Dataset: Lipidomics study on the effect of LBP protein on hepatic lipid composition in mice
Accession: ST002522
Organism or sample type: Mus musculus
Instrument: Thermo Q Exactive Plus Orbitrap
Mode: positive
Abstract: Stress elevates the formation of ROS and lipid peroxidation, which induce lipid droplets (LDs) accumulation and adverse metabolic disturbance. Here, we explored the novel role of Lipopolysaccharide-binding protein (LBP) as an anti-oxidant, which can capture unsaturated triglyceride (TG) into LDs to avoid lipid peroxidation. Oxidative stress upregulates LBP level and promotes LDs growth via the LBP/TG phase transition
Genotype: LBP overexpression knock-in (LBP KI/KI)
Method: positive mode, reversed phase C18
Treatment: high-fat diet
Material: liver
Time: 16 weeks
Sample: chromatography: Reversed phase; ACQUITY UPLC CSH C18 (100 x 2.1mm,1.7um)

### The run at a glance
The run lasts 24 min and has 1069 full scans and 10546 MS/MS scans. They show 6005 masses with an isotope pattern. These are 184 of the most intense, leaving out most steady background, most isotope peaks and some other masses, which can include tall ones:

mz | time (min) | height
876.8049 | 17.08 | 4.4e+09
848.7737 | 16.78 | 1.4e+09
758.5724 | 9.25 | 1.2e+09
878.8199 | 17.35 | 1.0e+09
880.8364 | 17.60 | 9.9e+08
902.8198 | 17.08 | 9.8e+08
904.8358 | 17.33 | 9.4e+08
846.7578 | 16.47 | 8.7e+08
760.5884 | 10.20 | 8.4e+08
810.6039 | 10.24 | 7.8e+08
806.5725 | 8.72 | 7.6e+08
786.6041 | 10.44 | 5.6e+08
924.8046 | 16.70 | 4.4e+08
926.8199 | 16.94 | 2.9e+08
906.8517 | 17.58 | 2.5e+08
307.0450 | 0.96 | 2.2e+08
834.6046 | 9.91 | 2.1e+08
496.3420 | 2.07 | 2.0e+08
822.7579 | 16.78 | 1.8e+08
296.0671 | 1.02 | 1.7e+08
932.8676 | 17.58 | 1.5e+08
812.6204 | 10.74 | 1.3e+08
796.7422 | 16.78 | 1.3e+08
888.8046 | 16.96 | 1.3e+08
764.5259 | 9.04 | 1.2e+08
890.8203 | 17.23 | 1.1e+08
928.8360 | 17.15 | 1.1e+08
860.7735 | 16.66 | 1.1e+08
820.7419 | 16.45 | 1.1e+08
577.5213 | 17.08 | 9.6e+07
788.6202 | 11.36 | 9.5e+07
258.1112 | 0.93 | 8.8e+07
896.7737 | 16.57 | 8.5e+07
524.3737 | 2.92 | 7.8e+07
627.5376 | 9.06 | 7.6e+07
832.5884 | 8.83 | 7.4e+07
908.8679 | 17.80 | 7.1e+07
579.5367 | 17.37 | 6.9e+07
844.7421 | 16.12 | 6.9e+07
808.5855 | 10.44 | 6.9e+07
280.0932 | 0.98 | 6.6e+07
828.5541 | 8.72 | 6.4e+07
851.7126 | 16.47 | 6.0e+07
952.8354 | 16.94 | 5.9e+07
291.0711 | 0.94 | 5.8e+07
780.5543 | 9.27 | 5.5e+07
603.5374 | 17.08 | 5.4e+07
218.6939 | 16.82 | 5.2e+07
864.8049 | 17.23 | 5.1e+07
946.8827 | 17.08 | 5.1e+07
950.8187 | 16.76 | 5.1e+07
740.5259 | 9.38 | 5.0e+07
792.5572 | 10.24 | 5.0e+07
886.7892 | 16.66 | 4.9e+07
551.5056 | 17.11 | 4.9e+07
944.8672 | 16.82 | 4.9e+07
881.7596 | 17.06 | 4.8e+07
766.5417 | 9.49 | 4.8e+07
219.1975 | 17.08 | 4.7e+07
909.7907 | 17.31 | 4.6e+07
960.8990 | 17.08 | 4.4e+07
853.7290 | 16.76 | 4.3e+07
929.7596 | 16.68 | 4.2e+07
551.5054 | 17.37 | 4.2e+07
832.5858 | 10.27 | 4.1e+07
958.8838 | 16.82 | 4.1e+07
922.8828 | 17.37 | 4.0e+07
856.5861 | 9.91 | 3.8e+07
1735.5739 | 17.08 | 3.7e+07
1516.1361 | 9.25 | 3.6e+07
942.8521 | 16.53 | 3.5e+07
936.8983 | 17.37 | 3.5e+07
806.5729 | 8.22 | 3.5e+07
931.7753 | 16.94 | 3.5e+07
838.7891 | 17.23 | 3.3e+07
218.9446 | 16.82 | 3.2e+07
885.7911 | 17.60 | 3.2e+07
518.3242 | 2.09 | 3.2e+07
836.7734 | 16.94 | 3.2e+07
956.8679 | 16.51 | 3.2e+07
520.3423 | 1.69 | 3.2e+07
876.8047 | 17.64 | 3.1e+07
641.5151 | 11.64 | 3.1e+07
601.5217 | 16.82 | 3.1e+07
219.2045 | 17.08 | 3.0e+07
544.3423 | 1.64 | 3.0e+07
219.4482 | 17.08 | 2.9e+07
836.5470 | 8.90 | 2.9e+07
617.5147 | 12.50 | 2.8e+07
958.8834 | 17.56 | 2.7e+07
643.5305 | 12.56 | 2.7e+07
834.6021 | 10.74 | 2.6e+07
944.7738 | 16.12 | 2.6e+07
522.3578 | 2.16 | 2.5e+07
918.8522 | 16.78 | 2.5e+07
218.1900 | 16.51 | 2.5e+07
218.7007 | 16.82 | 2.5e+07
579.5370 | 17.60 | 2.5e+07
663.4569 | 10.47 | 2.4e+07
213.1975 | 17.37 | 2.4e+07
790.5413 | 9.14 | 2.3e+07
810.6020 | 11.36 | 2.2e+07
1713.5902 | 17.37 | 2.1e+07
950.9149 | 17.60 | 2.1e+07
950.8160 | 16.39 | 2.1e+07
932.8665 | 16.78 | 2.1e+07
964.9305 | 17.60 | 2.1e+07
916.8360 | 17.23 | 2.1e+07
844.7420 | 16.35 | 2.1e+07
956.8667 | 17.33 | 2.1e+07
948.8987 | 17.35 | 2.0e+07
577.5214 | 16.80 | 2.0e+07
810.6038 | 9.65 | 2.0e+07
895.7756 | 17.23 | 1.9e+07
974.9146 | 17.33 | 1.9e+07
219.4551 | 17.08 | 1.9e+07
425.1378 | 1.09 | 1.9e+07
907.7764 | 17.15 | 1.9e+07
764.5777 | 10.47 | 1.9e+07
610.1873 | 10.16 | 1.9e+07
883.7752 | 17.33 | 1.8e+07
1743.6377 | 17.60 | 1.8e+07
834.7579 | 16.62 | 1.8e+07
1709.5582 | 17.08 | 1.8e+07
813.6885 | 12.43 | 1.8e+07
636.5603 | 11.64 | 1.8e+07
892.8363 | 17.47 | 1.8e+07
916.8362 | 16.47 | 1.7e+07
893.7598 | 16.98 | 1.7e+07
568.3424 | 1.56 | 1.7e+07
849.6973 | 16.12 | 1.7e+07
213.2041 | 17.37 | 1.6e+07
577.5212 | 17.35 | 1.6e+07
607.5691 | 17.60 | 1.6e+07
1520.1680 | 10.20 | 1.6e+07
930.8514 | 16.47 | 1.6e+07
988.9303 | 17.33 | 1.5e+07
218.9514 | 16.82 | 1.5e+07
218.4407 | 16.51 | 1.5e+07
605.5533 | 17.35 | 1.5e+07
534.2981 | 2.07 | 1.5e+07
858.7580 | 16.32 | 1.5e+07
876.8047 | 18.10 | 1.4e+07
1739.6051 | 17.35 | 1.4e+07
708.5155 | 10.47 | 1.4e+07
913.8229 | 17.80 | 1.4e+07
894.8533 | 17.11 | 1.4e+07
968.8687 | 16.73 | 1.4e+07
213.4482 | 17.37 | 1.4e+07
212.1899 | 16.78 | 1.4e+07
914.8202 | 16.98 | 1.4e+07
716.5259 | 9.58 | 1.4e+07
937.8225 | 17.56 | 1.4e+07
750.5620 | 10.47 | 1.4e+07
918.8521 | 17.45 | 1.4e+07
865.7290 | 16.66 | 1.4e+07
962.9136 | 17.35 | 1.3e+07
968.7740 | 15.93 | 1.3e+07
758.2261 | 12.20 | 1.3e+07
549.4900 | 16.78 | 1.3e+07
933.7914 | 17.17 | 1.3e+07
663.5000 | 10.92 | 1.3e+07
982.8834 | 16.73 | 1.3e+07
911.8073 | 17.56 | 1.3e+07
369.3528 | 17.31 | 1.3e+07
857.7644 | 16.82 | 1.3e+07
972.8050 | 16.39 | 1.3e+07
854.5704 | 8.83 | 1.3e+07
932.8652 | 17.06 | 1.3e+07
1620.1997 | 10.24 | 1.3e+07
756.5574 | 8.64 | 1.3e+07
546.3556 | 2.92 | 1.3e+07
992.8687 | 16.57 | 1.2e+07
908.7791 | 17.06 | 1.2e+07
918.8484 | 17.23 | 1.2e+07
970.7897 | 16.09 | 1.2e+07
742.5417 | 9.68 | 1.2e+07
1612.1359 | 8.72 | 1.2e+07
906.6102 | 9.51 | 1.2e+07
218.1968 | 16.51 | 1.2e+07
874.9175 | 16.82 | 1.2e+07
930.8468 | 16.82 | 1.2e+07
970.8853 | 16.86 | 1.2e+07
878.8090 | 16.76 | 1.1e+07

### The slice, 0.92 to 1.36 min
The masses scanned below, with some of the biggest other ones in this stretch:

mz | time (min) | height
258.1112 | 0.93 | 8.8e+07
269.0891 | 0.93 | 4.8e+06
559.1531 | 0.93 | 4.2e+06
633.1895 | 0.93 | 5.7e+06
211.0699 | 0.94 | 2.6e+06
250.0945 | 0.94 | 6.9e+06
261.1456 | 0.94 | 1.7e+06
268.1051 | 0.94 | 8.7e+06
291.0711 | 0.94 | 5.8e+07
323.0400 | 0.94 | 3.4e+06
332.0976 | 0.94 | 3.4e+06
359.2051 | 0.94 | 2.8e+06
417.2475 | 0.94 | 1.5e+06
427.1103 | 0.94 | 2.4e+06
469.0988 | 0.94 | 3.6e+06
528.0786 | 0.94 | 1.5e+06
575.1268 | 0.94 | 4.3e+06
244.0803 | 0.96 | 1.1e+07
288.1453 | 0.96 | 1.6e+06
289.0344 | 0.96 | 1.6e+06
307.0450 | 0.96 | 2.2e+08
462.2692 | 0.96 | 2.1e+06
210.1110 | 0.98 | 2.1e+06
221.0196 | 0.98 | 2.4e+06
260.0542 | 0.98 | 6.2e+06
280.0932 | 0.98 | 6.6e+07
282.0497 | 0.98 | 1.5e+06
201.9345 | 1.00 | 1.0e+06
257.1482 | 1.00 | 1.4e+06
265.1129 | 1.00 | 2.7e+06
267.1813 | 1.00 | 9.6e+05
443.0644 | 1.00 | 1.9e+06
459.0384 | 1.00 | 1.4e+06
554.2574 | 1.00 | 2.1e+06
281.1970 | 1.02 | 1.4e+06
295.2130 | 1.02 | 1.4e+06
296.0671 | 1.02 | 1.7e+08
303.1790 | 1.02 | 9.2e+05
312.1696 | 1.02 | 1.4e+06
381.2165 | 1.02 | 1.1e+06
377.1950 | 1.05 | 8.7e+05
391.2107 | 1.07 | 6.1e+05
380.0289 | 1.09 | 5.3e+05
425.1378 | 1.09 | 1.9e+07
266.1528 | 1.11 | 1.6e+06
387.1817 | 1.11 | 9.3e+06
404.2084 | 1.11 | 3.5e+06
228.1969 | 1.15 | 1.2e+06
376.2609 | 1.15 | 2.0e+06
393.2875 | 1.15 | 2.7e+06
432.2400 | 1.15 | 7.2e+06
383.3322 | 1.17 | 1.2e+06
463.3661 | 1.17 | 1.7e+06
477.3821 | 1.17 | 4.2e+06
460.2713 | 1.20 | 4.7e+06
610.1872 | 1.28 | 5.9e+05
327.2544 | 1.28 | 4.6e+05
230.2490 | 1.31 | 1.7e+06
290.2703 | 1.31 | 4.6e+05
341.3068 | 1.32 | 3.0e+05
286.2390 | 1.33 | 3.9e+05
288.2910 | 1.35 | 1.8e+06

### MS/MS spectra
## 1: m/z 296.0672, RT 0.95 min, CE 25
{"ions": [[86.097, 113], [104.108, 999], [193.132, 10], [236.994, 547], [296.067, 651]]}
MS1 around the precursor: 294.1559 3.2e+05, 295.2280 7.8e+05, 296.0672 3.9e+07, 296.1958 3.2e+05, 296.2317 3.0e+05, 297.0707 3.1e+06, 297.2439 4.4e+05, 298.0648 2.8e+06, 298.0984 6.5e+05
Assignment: Best structure, with high confidence: Glycero-3-phosphocholine, C[N+](C)(C)CCOP(=O)([O-])OCC(O)CO (C8H20NO6P, [M+K]+). Likely class: Glycerophospholipids.
Chance of each structure for C8H20NO6P [M+K]+: Glycero-3-phosphocholine, C[N+](C)(C)CCOP(=O)([O-])OCC(O)CO: 0.95; none of these: 0.05
Annotated peaks: 86.097: C5H12N+; 104.108: C5H14NO+ choline; 236.994: C5H11KO6P+ loss of C3H9N; 296.067: C8H20KNO6P+ (precursor)

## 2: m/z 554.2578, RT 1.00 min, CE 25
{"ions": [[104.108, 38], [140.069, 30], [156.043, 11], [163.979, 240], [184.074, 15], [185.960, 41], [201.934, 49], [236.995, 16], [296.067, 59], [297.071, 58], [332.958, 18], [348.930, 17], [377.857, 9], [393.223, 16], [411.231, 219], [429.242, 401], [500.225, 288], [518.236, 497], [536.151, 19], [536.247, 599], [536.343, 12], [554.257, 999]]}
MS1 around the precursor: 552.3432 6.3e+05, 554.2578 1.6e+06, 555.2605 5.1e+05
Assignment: Likely Taurocholic acid, CC(CCC(=O)NCCS(=O)(=O)O)C1CCC2C3C(O)CC4CC(O)CCC4(C)C3CC(O)C12C or a close isomer (C26H45NO7S, [M+K]+). Likely class: Steroids and steroid derivatives. This ion alone may not settle the call.
Annotated peaks: 104.108: C5H14NO+; 163.979: C2H7KNO3S+; 297.071: C19H14KO+; 429.242: C24H38KO4+; 518.236: C26H41KNO5S+ loss of 2 H2O; 536.247: C26H43KNO6S+ loss of H2O; 554.257: C26H45KNO7S+ (precursor)

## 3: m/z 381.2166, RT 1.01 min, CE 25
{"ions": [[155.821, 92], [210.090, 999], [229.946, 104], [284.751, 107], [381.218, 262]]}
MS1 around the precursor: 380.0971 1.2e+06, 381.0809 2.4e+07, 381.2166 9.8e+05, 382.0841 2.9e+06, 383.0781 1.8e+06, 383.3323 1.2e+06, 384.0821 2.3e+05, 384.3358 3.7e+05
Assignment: Best ion formula, uncertain: C21H30N2NaO3+. This ion alone may not settle the call. The spectrum may be mixed.
Annotated peaks: 210.090: C12H13NNaO+; 381.218: C21H30N2NaO3+ (precursor)

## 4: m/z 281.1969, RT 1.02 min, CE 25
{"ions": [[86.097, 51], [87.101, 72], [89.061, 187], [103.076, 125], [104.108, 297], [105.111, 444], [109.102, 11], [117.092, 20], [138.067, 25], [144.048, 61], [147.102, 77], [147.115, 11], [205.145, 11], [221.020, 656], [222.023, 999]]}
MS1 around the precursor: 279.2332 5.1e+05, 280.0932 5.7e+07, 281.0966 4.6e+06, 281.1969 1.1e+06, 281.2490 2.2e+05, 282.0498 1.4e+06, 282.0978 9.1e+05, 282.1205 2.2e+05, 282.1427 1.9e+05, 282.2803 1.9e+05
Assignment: Best ion formula, uncertain: C13H29O6+. This scan alone may not settle the call. Much of the strong signal is not assigned to this ion. The spectrum may be mixed.

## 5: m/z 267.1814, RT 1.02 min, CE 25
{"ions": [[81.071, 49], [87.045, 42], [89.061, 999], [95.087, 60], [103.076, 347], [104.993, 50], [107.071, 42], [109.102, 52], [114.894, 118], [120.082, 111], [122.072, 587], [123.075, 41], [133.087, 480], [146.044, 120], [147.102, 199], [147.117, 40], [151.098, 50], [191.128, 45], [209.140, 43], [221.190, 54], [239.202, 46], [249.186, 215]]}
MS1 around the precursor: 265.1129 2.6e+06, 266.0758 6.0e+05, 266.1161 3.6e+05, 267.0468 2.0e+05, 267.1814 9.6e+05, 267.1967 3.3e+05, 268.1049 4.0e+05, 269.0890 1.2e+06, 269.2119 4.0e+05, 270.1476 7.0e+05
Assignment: Fragments with one fitting formula: 122.072 C6H8N3+, 120.082 C8H10N+, 103.076 C5H11O2+, 89.061 C4H9O2+. Possible markers: 89.061 (polyethylene glycol unit).

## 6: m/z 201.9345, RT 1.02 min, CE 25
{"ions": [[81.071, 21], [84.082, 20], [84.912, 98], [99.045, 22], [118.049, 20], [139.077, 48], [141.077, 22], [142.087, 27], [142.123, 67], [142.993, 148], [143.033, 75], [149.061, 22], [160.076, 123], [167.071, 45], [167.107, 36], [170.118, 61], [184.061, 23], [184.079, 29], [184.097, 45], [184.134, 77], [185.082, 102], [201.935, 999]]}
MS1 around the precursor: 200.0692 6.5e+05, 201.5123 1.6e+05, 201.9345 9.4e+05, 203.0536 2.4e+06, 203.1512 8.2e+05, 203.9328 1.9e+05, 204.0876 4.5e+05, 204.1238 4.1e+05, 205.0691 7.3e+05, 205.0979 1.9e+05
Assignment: No confident match or formula.

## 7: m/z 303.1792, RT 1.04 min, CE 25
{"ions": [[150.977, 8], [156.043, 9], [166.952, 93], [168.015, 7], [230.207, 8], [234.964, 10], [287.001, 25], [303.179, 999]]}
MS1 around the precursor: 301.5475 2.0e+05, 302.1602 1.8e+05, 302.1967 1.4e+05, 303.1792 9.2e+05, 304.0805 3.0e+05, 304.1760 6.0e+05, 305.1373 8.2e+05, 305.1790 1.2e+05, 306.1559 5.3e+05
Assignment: Best ion formula, uncertain: C13H28NaO6+. This ion alone may not settle the call.

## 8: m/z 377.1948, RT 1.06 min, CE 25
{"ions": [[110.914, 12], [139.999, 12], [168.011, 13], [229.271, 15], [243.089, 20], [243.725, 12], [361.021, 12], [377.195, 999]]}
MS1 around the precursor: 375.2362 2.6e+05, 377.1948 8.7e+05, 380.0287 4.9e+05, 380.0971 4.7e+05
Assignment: Best ion formula, uncertain: C16H34KO7+. This ion alone may not settle the call.

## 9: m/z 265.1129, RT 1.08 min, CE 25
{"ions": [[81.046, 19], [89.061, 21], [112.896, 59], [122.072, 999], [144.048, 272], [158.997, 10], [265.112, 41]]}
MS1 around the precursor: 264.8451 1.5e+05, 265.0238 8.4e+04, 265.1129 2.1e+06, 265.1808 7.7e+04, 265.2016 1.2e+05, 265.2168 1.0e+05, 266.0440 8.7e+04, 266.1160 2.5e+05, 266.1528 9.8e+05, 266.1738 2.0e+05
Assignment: Ion formula C12H17N4OS+; adduct and structure open. Likely class: Diazines.
Annotated peaks: 122.072: C6H8N3+; 144.048: C6H10NOS+; 265.112: C12H17N4OS+ (precursor)

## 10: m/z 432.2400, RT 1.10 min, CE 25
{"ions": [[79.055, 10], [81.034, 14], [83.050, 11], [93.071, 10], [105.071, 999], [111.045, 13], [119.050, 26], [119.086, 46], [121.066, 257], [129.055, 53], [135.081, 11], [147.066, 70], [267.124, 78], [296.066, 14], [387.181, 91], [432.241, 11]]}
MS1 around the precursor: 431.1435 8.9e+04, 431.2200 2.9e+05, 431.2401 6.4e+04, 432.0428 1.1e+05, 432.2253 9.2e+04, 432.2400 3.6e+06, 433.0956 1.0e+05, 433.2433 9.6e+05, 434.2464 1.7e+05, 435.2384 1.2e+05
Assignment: C24H34NO6+; most likely C24H30O6 as [M+NH4]+. No structure assigned.
Annotated peaks: 105.071: C8H9+; 119.086: C9H11+; 121.066: C8H9O+; 129.055: C6H9O3+; 147.066: C6H11O4+; 432.241: C24H34NO6+ (precursor)

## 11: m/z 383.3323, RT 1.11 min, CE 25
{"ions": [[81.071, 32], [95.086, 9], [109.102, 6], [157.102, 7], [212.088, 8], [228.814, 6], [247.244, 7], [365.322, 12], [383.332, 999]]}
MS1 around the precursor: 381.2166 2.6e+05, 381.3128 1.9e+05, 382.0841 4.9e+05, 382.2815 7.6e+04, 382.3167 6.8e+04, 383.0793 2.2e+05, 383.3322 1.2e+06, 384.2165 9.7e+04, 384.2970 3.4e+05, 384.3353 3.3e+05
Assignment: Ion formula C27H43O+; adduct and structure open. Likely class: Steroids and steroid derivatives.
Annotated peaks: 81.071: C6H9+; 95.086: C7H11+; 109.102: C8H13+; 157.102: C12H13+; 247.244: C18H31+; 365.322: C27H41+ loss of H2O; 383.332: C27H43O+ (precursor)

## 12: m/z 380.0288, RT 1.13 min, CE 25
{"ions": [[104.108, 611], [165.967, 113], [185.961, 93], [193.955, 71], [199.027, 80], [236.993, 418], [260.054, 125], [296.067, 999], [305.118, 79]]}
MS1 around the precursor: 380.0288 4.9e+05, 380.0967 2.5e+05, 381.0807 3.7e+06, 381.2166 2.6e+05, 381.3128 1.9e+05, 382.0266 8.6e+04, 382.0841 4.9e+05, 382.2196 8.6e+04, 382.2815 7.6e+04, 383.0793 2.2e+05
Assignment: Fragments with one fitting formula: 104.108 C5H14NO+. Possible markers: 104.108 (choline). Ranked ion formulas (unconfirmed): C9H16KN3O9P+ 0.12.

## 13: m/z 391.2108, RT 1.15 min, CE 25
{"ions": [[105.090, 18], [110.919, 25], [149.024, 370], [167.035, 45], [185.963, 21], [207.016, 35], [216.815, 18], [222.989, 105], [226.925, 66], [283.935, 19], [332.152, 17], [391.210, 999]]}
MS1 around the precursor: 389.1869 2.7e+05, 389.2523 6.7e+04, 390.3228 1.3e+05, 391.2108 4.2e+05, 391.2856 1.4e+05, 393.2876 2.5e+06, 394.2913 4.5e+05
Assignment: Best ion formula, uncertain: C20H32NaO6+.
Annotated peaks: 149.024: C8H5O3+; 167.035: C8H7O4+; 391.210: C20H32NaO6+ (precursor)

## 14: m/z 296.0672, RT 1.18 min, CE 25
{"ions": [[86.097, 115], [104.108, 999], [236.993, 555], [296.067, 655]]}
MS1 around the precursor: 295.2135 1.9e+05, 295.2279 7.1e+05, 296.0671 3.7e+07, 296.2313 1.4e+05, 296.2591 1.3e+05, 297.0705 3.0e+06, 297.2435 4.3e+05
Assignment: Best structure, with high confidence: Glycero-3-phosphocholine, C[N+](C)(C)CCOP(=O)([O-])OCC(O)CO (C8H20NO6P, [M+K]+). Likely class: Glycerophospholipids.
Chance of each structure for C8H20NO6P [M+K]+: Glycero-3-phosphocholine, C[N+](C)(C)CCOP(=O)([O-])OCC(O)CO: 0.95; none of these: 0.05
Annotated peaks: 86.097: C5H12N+; 104.108: C5H14NO+ choline; 296.067: C8H20KNO6P+ (precursor)

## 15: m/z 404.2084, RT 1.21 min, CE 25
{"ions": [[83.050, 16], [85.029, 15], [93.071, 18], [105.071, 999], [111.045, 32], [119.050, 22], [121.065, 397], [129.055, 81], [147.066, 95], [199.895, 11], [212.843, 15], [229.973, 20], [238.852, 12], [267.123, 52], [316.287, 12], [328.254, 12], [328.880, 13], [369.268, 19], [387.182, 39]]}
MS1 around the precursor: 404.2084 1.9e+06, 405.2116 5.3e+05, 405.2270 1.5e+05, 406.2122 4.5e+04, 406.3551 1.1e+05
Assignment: C22H30NO6+; most likely C22H26O6 as [M+NH4]+. No structure assigned.
Chance of each structure for C22H26O6 [M+NH4]+: Cc1ccc(C2OC3COC(c4ccc(C)cc4)OC3C(C(O)CO)O2)cc1: 0.47; Cc1ccc(C2OCC(C(O)C(O)C3COC(c4ccc(C)cc4)O3)O2)cc1: 0.09; Cc1ccccc1C1OC2COC(c3ccccc3C)OC2C(C(O)CO)O1: 0.04; Cc1ccc(C2OCC(C3OC(c4ccc(C)cc4)OC3C(O)CO)O2)cc1: 0.03; none of these: 0.37
Annotated peaks: 105.071: C8H9+; 121.065: C8H9O+; 129.055: C6H9O3+; 147.066: C6H11O4+

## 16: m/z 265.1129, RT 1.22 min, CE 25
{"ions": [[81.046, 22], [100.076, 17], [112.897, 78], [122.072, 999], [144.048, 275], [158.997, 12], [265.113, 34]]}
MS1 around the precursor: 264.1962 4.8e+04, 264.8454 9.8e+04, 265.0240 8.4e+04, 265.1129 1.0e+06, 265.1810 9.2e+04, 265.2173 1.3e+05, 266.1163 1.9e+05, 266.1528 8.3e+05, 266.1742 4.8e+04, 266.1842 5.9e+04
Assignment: Ion formula C12H17N4OS+; adduct and structure open. Likely class: Diazines.
Annotated peaks: 122.072: C6H8N3+; 144.048: C6H10NOS+; 265.113: C12H17N4OS+ (precursor)

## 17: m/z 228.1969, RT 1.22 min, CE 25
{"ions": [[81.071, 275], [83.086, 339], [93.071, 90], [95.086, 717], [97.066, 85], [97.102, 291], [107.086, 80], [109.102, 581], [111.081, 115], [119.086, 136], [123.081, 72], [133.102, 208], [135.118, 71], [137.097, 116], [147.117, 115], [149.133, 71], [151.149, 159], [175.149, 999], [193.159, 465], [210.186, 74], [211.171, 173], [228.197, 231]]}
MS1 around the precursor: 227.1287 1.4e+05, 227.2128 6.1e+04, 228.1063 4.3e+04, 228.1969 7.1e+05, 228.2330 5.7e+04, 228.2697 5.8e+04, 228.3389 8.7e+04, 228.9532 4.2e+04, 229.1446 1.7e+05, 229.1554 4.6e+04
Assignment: Ion formula C13H26NO2+; adduct and structure open. Likely class: Fatty Acyls.
Annotated peaks: 81.071: C6H9+; 83.086: C6H11+; 93.071: C7H9+; 95.086: C7H11+; 97.066: C6H9O+; 97.102: C7H13+; 107.086: C8H11+; 109.102: C8H13+; 111.081: C7H11O+; 119.086: C9H11+; 123.081: C8H11O+; 133.102: C10H13+; 135.118: C10H15+; 147.117: C11H15+; 149.133: C11H17+; 151.149: C11H19+ loss of C2H7NO2; 175.149: C13H19+ loss of 2 H2O + NH3; 193.159: C13H21O+ loss of H2O + NH3; 210.186: C13H24NO+ loss of H2O; 211.171: C13H23O2+ loss of NH3; 228.197: C13H26NO2+ (precursor)

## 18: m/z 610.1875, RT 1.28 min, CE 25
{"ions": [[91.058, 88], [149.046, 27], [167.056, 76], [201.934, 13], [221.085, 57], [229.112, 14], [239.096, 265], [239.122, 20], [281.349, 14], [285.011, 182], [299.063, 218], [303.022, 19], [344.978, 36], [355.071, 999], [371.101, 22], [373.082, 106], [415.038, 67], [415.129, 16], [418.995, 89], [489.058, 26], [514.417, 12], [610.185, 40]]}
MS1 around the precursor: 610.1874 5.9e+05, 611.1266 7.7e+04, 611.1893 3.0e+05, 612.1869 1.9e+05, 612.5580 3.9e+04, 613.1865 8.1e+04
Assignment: Likely siloxane background ion.

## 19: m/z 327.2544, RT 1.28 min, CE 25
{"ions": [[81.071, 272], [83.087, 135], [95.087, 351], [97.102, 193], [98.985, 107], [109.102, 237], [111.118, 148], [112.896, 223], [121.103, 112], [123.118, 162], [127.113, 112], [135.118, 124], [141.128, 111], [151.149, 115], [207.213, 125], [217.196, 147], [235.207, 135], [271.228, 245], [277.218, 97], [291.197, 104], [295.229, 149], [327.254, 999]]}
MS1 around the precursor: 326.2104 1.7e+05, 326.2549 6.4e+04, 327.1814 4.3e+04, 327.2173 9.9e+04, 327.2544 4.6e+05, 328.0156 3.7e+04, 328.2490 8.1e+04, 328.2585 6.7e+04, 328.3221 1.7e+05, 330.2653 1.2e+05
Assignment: Ion formula C19H35O4+; adduct and structure open.
Annotated peaks: 81.071: C6H9+; 83.087: C6H11+; 95.087: C7H11+; 97.102: C7H13+; 109.102: C8H13+; 111.118: C8H15+; 121.103: C9H13+; 123.118: C9H15+; 127.113: C8H15O+; 135.118: C10H15+; 141.128: C9H17O+; 151.149: C11H19+; 207.213: C15H27+; 217.196: C16H25+; 235.207: C16H27O+ loss of C3H8O3; 271.228: C16H31O3+ loss of C3H4O; 277.218: C18H29O2+; 295.229: C18H31O3+ loss of CH4O; 327.254: C19H35O4+ (precursor)

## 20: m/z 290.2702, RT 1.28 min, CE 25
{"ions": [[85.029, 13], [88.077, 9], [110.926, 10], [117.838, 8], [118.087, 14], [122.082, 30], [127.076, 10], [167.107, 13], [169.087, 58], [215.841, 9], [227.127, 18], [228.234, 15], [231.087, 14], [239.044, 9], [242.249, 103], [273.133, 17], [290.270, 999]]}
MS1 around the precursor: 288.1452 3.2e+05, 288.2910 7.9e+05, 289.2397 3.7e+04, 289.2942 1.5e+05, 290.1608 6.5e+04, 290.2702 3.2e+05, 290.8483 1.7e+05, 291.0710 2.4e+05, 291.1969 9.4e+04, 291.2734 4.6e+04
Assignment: Best ion formula, uncertain: C16H36NO3+.

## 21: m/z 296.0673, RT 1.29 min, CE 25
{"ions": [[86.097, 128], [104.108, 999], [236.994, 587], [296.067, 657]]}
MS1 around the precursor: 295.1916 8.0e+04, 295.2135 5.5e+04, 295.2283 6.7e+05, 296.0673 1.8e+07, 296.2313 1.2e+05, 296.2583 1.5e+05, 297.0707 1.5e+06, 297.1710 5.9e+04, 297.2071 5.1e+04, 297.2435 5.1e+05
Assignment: Best structure, with high confidence: Glycero-3-phosphocholine, C[N+](C)(C)CCOP(=O)([O-])OCC(O)CO (C8H20NO6P, [M+K]+). Likely class: Glycerophospholipids.
Chance of each structure for C8H20NO6P [M+K]+: Glycero-3-phosphocholine, C[N+](C)(C)CCOP(=O)([O-])OCC(O)CO: 0.95; none of these: 0.05
Annotated peaks: 86.097: C5H12N+; 104.108: C5H14NO+ choline; 236.994: C5H11KO6P+ loss of C3H9N; 296.067: C8H20KNO6P+ (precursor)

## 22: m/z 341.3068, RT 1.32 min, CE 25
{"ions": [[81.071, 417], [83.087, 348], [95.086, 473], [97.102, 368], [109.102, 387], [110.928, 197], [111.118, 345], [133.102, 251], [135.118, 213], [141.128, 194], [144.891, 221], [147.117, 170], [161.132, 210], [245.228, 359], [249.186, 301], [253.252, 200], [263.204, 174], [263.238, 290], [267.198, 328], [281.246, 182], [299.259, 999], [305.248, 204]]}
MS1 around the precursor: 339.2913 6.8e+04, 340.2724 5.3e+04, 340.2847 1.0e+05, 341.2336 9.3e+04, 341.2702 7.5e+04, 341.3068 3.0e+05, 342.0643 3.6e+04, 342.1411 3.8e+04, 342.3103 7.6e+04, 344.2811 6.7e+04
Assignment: Fragments with one fitting formula: 135.118 C10H15+, 133.102 C10H13+, 111.118 C8H15+, 109.102 C8H13+, 97.102 C7H13+, 95.086 C7H11+, 83.087 C6H11+, 81.071 C6H9+.

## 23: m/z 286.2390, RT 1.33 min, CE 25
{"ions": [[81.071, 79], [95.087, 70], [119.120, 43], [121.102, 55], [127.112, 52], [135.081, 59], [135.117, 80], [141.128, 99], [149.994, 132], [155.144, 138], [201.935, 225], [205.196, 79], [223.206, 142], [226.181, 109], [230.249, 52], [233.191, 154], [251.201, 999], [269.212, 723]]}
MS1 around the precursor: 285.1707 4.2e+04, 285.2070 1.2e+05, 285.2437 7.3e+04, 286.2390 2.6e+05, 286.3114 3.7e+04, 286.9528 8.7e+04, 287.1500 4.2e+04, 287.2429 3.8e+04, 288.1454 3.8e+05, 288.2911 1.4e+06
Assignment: Ion formula C16H32NO3+; adduct and structure open.

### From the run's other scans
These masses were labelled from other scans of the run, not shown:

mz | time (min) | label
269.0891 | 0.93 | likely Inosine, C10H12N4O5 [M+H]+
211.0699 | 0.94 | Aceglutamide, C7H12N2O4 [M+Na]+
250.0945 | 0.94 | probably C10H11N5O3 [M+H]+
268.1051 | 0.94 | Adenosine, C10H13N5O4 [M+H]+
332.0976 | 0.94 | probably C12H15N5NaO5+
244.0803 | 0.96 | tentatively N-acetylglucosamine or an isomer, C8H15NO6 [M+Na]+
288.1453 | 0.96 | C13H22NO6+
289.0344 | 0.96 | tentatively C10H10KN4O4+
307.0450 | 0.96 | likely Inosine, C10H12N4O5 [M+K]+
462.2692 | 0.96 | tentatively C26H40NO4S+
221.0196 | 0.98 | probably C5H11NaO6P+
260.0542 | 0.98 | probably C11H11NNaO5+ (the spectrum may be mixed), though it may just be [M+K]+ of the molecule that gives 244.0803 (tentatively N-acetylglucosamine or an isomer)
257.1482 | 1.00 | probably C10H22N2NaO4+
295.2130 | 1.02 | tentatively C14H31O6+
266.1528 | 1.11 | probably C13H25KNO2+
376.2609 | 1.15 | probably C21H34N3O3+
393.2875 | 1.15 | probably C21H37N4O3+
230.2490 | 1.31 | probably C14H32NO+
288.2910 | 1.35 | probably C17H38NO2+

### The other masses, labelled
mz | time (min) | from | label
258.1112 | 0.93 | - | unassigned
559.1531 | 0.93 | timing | probably [2M+Na]+ of the molecule that gives 269.0891 (likely Inosine)
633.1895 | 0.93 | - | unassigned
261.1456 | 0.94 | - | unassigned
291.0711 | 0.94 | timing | probably [M+Na]+ of the molecule that gives 307.0450 (likely Inosine)
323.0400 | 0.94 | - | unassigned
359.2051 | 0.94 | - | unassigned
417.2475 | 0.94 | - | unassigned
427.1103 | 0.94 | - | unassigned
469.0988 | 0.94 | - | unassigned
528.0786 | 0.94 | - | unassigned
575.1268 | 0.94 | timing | probably [2M+K]+ of the molecule that gives 307.0450 (likely Inosine)
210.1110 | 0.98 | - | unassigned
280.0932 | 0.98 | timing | probably [M+Na]+ of the molecule that gives 296.0671 (Glycero-3-phosphocholine)
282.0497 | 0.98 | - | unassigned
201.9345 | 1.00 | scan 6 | unassigned
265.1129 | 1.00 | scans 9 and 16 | C12H17N4OS+
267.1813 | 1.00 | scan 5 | unassigned
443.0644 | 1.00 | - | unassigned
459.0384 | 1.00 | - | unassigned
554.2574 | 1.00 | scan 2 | likely Taurocholic acid or an isomer, C26H45NO7S [M+K]+
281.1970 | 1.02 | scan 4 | tentatively C13H29O6+ (the spectrum may be mixed)
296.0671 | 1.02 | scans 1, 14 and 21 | Glycero-3-phosphocholine, C8H20NO6P [M+K]+
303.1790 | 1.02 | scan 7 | tentatively C13H28NaO6+
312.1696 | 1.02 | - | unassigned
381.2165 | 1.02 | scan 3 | tentatively C21H30N2NaO3+ (the spectrum may be mixed)
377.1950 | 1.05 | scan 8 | tentatively C16H34KO7+
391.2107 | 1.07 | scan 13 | tentatively C20H32NaO6+
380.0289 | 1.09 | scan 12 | unassigned
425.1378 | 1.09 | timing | probably [M+K]+ of the molecule that gives 404.2084 (C22H26O6)
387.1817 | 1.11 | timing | probably [M+H]+ of the molecule that gives 404.2084 (C22H26O6)
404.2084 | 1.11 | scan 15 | probably C22H26O6 [M+NH4]+
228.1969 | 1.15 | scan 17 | C13H26NO2+
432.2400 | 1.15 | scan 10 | probably C24H30O6 [M+NH4]+
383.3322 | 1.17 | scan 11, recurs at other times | C27H43O+ (perhaps background, or a peak's tail)
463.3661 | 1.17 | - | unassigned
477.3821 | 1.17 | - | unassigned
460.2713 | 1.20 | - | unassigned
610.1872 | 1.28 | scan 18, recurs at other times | probably a siloxane background ion (perhaps background, or a peak's tail)
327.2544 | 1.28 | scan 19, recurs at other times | C19H35O4+ (perhaps background, or a peak's tail)
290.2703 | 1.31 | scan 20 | tentatively C16H36NO3+
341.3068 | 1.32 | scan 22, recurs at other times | unassigned (perhaps background, or a peak's tail)
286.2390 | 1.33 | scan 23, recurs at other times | probably C16H32NO3+ (perhaps background, or a peak's tail)

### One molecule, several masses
- At 0.93 min, 2 masses probably come from one molecule, likely Inosine (C10H12N4O5): 269.0891 [M+H]+ and 559.1531 [2M+Na]+.
- At 0.96 min, 3 masses probably come from one molecule, likely Inosine (C10H12N4O5): 307.0450 [M+K]+, 291.0711 [M+Na]+ and 575.1268 [2M+K]+.
- At 1.02 min, 2 masses probably come from one molecule, Glycero-3-phosphocholine (C8H20NO6P): 296.0671 [M+K]+ and 280.0932 [M+Na]+.
- At 1.11 min, 3 masses probably come from one molecule, C22H26O6: 404.2084 [M+NH4]+, 387.1817 [M+H]+ and 425.1378 [M+K]+.